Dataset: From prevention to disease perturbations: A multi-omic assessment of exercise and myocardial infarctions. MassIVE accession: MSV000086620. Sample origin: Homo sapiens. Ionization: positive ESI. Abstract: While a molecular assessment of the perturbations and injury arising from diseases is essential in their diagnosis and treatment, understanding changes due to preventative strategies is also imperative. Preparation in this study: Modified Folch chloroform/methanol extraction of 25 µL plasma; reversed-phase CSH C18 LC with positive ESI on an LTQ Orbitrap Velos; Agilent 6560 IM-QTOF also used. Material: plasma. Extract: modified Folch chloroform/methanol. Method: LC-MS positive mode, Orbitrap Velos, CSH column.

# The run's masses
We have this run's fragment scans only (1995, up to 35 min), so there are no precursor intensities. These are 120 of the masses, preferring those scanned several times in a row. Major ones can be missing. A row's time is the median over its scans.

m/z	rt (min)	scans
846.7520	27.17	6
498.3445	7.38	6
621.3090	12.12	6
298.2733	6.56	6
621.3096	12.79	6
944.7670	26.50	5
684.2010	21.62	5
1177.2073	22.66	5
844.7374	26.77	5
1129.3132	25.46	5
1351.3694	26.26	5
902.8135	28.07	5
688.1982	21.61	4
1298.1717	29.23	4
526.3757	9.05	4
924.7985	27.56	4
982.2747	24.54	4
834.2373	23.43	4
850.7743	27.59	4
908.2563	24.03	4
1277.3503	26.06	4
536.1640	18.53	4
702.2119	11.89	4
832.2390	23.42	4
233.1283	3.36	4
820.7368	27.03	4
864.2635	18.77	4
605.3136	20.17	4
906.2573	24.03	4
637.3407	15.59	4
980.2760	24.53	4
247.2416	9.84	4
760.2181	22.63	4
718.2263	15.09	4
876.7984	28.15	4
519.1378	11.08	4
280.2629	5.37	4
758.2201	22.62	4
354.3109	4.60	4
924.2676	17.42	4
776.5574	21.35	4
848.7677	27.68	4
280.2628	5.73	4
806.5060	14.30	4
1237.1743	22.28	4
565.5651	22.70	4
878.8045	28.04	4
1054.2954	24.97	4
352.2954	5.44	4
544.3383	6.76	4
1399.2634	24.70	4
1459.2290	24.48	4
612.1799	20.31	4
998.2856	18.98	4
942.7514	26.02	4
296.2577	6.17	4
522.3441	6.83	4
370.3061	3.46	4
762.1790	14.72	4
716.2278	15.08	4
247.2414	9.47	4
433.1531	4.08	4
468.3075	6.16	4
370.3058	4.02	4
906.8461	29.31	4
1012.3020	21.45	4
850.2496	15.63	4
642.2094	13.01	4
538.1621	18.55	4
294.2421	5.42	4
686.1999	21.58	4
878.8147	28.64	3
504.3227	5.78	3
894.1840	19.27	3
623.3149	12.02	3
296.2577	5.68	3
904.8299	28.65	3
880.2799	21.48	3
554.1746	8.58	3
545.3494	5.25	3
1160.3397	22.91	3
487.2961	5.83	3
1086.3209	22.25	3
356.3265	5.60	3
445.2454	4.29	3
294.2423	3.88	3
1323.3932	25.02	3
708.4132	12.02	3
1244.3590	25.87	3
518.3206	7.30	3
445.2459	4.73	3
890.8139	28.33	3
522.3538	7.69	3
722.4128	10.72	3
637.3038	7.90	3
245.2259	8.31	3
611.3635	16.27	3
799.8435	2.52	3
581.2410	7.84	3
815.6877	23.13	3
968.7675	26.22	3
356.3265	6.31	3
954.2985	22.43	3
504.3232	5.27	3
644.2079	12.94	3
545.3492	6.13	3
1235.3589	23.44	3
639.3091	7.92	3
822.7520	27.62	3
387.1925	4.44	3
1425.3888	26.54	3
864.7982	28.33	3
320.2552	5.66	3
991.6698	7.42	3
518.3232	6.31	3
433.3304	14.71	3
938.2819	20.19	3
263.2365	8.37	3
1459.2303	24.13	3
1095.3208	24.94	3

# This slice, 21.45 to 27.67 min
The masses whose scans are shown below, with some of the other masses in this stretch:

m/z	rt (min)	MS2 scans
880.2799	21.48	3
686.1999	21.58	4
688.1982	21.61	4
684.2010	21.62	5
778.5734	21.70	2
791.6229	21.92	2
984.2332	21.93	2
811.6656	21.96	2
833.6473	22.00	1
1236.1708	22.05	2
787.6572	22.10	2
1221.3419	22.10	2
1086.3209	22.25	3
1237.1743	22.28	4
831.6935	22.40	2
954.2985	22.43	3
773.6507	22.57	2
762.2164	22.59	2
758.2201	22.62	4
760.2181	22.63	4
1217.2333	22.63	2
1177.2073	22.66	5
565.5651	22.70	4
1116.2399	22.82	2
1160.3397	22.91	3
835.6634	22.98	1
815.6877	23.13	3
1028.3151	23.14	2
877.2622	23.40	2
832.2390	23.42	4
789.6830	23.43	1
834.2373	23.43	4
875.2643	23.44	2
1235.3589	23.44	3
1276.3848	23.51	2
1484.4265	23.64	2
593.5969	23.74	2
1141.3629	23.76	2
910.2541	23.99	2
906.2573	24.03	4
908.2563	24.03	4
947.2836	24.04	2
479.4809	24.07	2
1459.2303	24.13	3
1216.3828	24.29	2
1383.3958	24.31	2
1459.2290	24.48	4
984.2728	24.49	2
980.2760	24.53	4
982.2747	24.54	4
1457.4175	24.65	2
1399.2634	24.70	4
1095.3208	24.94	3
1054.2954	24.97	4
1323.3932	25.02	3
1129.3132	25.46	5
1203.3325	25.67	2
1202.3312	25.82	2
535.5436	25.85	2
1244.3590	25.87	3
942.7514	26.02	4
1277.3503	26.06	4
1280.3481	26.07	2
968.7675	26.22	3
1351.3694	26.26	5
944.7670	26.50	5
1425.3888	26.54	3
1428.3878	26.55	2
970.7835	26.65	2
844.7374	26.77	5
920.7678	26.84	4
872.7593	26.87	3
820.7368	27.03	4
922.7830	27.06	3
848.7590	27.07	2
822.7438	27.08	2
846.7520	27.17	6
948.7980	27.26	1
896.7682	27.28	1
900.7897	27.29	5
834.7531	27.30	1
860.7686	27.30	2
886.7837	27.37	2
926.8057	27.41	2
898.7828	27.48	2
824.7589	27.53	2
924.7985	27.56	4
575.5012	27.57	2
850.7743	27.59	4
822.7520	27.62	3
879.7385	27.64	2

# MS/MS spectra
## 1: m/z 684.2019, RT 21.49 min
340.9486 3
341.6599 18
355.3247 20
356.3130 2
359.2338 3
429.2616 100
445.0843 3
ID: Likely siloxane background ion. A better scan would help confirm this.

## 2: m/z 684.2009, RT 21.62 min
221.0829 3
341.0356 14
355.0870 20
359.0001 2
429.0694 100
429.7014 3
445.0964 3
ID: Likely siloxane background ion. A better scan would help confirm this.

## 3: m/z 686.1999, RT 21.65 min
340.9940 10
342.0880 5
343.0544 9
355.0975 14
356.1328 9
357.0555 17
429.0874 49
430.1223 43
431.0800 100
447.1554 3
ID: Likely siloxane background ion. A better scan would help confirm this.

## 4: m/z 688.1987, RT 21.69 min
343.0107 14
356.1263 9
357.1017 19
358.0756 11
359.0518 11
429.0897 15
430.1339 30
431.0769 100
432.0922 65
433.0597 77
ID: Formula candidates: C29H39NO16P+, score 0.26. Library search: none.

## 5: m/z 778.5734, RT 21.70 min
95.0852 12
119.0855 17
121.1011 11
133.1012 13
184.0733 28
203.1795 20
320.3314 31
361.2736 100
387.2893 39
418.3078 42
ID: Composition C45H81NO7P+; not identified further. Likely class: Glycerophospholipids.
Annotated peaks: 95.0852 = C7H11+; 119.0855 = C9H11+; 121.1011 = C9H13+; 133.1012 = C10H13+; 184.0733 = C5H15NO4P+; 203.1795 = C15H23+; 320.3314 = C22H42N+; 361.2736 = C23H37O3+; 387.2893 = C25H39O3+; 418.3078 = C22H45NO4P+

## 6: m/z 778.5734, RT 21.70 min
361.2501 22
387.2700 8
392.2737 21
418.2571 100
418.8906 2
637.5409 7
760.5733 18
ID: Tentative composition C45H81NO7P+. A better scan would help confirm this.

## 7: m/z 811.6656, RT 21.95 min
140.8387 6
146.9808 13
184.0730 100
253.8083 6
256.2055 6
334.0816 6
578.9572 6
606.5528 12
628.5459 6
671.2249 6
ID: Likely the lipid SM 42:3;O2 (C47H91N2O6P, [M+H]+). A better scan would help confirm this.
Annotated peaks: 184.0730 = C5H15NO4P+; 256.2055 = C18H26N+

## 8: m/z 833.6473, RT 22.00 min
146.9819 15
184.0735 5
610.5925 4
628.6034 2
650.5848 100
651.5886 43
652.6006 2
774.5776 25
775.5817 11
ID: Comes out with scan 7, and together they fit one molecule, C47H91N2O6P, as [M+H]+ there and [M+Na]+ here. [M+Na]+ of SM 42:3;O2, C47H91N2O6P.
Annotated peaks: 146.9819 = C2H5NaO4P+; 774.5776 = C44H82NNaO6P+ loss of C3H9N

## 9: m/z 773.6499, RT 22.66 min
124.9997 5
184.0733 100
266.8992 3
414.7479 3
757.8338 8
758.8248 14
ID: sphingomyelin; SM 39:1;O2; C44H89N2O6P; [M+H]+. Only the total of carbons and double bonds is known.
Annotated peaks: 124.9997 = C2H6O4P+; 184.0733 = C5H15NO4P+

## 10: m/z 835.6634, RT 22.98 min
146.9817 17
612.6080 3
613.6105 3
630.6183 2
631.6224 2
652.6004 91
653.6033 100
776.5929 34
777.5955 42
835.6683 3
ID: [M+Na]+ of SM 42:2;O2, C47H93N2O6P.
Annotated peaks: 146.9817 = C2H5NaO4P+; 776.5929 = C44H84NNaO6P+ loss of C3H9N; 835.6683 = precursor

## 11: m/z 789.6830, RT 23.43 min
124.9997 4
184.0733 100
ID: [M+H]+ of SM 40:0;O2, C45H93N2O6P.
Annotated peaks: 124.9997 = C2H6O4P+; 184.0733 = C5H15NO4P+

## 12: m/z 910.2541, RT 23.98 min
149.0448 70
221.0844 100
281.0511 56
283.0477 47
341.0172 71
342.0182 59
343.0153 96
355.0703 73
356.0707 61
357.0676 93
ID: By mass alone: 149.0448 C5H9O5+. No confident formula. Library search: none.

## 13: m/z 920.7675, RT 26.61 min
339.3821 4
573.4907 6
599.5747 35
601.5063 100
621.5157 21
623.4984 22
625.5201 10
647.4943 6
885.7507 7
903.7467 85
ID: Composition C59H102NO6+; not identified further. Likely class: Glycerolipids.
Annotated peaks: 599.5747 = C41H75O2+; 601.5063 = C38H67NO4+•; 625.5201 = C41H69O4+

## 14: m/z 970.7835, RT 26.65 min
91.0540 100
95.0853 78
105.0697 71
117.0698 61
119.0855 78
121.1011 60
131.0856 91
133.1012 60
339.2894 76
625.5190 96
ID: triacylglycerol; TG 60:11; C63H100O6; [M+NH4]+. Sum composition; the individual chains are not resolved.
Annotated peaks: 91.0540 = C7H7+; 95.0853 = C7H11+; 105.0697 = C8H9+; 117.0698 = C9H9+; 119.0855 = C9H11+; 121.1011 = C9H13+; 131.0856 = C10H11+; 133.1012 = C10H13+; 339.2894 = C21H39O3+; 625.5190 = C41H69O4+

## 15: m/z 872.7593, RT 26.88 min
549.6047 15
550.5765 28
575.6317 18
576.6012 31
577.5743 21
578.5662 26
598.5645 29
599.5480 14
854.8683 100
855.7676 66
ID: Tentative composition C55H100NO6+. What was isolated is the M+2 isotope of that ion.

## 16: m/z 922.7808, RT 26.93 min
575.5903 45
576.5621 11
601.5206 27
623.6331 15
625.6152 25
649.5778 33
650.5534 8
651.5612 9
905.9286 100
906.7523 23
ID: Tentative composition C59H104NO6+. A better scan would help confirm this.

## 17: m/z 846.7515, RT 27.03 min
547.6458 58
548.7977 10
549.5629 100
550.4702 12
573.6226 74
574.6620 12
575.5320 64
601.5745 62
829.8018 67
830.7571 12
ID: Tentative composition C53H100NO6+.

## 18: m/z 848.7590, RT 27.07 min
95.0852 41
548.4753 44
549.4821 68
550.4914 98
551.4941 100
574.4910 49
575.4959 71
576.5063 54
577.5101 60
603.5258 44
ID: Composition C53H100NO6+; not identified further. What was isolated is the M+2 isotope of that ion.

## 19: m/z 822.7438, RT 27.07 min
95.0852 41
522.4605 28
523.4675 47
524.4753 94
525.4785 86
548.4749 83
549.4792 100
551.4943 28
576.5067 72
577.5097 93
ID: Composition C51H98NO6+; not identified further. What was isolated is the M+2 isotope of that ion.

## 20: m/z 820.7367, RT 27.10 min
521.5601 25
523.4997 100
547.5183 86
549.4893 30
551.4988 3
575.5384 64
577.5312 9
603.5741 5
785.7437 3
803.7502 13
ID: Composition C51H98NO6+; not identified further. A better scan would help confirm this.

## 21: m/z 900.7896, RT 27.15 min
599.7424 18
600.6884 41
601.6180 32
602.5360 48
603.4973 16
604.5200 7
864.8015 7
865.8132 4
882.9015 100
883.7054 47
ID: Tentative composition C57H104NO6+. What was isolated is the M+2 isotope of that ion.

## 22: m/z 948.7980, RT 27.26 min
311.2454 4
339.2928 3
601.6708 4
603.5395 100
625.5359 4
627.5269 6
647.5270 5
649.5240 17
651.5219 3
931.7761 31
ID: Composition C61H106NO6+; not identified further. A better scan would help confirm this.

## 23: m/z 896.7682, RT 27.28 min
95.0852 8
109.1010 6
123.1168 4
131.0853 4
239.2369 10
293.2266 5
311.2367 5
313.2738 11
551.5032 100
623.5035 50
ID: [M+NH4]+ of TG 54:6, C57H98O6 (rule-based lipid annotation). Sum composition; the individual chains are not resolved.
Annotated peaks: 95.0852 = C7H11+; 109.1010 = C8H13+; 123.1168 = C9H15+; 239.2369 = C16H31O+; 293.2266 = C22H29+; 311.2367 = C22H31O+; 313.2738 = C19H37O3+; 551.5032 = C35H67O4+; 623.5035 = C41H67O4+

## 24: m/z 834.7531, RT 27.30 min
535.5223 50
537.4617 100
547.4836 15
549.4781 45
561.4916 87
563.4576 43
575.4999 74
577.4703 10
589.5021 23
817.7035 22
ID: Composition C52H100NO6+; not identified further.

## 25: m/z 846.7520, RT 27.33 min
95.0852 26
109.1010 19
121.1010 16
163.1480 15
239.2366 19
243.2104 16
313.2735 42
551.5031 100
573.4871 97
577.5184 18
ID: triacylglycerol; TG 50:3; C53H96O6; [M+NH4]+. Sum composition; the individual chains are not resolved.
Annotated peaks: 95.0852 = C7H11+; 109.1010 = C8H13+; 121.1010 = C9H13+; 163.1480 = C12H19+; 239.2366 = C16H31O+; 243.2104 = C18H27+; 313.2735 = C19H37O3+; 551.5031 = C35H67O4+; 573.4871 = C37H65O4+; 577.5184 = C37H69O4+

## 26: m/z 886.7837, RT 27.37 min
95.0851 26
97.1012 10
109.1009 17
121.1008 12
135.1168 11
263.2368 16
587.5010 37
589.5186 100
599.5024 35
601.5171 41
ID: [M+NH4]+ of TG 53:4, C56H100O6 (rule-based lipid annotation). Sum composition; the individual chains are not resolved.
Annotated peaks: 95.0851 = C7H11+; 97.1012 = C7H13+; 109.1009 = C8H13+; 121.1008 = C9H13+; 135.1168 = C10H15+; 263.2368 = C18H31O+; 587.5010 = C38H67O4+; 589.5186 = C38H69O4+; 599.5024 = C39H67O4+; 601.5171 = C39H69O4+

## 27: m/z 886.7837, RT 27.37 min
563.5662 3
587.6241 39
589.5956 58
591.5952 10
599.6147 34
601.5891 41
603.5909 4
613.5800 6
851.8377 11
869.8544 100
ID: Tentative composition C56H104NO6+.

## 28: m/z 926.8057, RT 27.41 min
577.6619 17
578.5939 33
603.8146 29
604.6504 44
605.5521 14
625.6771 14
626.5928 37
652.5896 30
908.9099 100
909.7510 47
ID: Tentative composition C59H106NO6+. What was isolated is the M+2 isotope of that ion.

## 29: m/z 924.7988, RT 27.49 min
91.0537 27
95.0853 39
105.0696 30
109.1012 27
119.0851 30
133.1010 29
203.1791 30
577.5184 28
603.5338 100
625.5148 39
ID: Lipid: TG 56:6 (C59H102O6, [M+NH4]+). Only the total of carbons and double bonds is known.
Annotated peaks: 91.0537 = C7H7+; 95.0853 = C7H11+; 105.0696 = C8H9+; 109.1012 = C8H13+; 119.0851 = C9H11+; 133.1010 = C10H13+; 203.1791 = C15H23+; 577.5184 = C37H69O4+; 603.5338 = C39H71O4+

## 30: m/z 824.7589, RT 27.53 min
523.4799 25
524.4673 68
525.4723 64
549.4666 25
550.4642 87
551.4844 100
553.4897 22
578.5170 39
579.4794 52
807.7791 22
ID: Tentative composition C51H100NO6+. What was isolated is the M+2 isotope of that ion.

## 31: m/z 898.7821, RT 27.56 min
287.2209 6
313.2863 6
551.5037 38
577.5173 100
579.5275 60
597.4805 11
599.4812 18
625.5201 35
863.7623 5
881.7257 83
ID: Level 3: TG 54:5 | C57H100O6 | [M+NH4]+.
Annotated peaks: 287.2209 = C16H31O4+; 551.5037 = C35H67O4+; 577.5173 = C37H69O4+; 625.5201 = C41H69O4+

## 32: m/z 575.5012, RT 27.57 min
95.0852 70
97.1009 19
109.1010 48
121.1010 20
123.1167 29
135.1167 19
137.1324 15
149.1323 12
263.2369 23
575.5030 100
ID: Composition C37H67O4+; not identified further. Likely class: Glycerolipids.
Annotated peaks: 95.0852 = C7H11+; 97.1009 = C7H13+; 109.1010 = C8H13+; 121.1010 = C9H13+; 123.1167 = C9H15+; 135.1167 = C10H15+; 137.1324 = C10H17+; 149.1323 = C11H17+; 263.2369 = C18H31O+; 575.5030 = precursor

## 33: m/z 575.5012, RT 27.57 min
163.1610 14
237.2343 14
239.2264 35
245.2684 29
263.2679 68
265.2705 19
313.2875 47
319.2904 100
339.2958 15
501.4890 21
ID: Composition C37H67O4+; not identified further. A better scan would help confirm this. Some main peaks are unassigned, so the spectrum may be mixed.

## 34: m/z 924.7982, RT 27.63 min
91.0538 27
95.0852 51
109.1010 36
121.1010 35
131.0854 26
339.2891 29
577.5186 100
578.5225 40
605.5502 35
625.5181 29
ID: [M+NH4]+ of TG 56:6, C59H102O6 (rule-based lipid annotation).
Annotated peaks: 91.0538 = C7H7+; 95.0852 = C7H11+; 109.1010 = C8H13+; 121.1010 = C9H13+; 131.0854 = C10H11+; 339.2891 = C21H39O3+; 577.5186 = C37H69O4+; 605.5502 = C39H73O4+; 625.5181 = C41H69O4+

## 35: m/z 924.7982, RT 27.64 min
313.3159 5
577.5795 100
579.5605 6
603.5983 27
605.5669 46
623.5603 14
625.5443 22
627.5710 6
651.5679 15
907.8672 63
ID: Tentative composition C59H106NO6+. Likely class: Glycerolipids.
Annotated peaks: 605.5669 = C43H73O+; 623.5603 = C39H75O5+; 625.5443 = C41H71NO3+•; 627.5710 = C42H75O3+

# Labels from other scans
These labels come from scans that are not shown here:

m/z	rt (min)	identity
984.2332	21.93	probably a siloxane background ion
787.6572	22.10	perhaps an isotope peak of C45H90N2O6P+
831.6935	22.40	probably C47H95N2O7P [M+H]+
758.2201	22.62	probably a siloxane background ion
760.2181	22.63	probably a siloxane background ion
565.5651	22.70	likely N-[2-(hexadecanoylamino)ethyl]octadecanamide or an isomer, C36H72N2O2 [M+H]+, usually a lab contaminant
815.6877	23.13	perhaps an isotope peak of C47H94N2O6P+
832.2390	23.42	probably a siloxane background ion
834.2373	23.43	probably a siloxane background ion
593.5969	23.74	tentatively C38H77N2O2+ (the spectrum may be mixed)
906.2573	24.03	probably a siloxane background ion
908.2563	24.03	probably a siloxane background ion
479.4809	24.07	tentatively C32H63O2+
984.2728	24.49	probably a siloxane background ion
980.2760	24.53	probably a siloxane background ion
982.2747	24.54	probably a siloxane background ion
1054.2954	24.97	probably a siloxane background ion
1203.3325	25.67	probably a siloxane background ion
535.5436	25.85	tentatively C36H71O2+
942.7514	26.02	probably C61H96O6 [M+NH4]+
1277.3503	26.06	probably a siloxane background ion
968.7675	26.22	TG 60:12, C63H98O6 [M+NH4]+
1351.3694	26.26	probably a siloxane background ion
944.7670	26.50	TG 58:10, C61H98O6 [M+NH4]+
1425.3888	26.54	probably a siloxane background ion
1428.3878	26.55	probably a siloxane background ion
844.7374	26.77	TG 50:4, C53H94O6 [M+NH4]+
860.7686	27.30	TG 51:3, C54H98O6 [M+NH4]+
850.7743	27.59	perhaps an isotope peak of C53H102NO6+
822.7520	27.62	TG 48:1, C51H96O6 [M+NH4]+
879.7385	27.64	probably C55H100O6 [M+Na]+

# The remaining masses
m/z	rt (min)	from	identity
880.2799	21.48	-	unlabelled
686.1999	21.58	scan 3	probably a siloxane background ion
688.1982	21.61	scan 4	unlabelled
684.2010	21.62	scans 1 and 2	probably a siloxane background ion
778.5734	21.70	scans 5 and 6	C45H81NO7P+
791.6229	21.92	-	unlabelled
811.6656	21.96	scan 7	likely SM 42:3;O2, C47H91N2O6P [M+H]+
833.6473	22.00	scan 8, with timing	probably [M+Na]+ of the molecule that gives 811.6656 (likely SM 42:3;O2)
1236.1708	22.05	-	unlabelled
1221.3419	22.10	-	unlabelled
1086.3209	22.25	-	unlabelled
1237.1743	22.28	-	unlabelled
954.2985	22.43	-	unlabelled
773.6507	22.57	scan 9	SM 39:1;O2, C44H89N2O6P [M+H]+
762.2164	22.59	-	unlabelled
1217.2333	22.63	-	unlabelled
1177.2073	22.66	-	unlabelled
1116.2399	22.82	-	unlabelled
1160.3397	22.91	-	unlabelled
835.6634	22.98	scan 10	SM 42:2;O2, C47H93N2O6P [M+Na]+
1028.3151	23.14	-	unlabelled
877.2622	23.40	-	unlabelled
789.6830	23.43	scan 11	SM 40:0;O2, C45H93N2O6P [M+H]+
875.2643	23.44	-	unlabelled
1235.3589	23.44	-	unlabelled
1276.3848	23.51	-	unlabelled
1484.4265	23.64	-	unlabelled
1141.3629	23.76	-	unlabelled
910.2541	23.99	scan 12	unlabelled
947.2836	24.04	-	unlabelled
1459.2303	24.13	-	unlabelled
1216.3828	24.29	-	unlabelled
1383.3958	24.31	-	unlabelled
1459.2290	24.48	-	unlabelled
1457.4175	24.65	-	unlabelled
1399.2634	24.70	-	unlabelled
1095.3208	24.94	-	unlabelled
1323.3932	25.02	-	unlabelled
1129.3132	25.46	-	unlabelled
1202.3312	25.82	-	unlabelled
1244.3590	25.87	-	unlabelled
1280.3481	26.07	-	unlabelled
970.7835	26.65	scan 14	TG 60:11, C63H100O6 [M+NH4]+
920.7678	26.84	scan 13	C59H102NO6+
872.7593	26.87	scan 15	perhaps an isotope peak of C55H100NO6+
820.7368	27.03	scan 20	probably C51H98NO6+
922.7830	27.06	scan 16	tentatively C59H104NO6+
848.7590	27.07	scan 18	perhaps an isotope peak of C53H100NO6+
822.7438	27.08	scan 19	perhaps an isotope peak of C51H98NO6+
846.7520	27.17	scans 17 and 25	TG 50:3, C53H96O6 [M+NH4]+
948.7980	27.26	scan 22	probably C61H106NO6+
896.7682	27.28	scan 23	TG 54:6, C57H98O6 [M+NH4]+
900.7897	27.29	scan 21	perhaps an isotope peak of C57H104NO6+
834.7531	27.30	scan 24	probably C52H100NO6+
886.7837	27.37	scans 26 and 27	TG 53:4, C56H100O6 [M+NH4]+
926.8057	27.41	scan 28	perhaps an isotope peak of C59H106NO6+
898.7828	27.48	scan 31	TG 54:5, C57H100O6 [M+NH4]+
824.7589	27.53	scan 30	perhaps an isotope peak of C51H100NO6+
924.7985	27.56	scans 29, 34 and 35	TG 56:6, C59H102O6 [M+NH4]+
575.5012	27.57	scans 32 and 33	C37H67O4+

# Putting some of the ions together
- At 21.96 min, 2 masses probably come from one molecule, likely SM 42:3;O2 (C47H91N2O6P): 811.6656 [M+H]+ and 833.6473 [M+Na]+.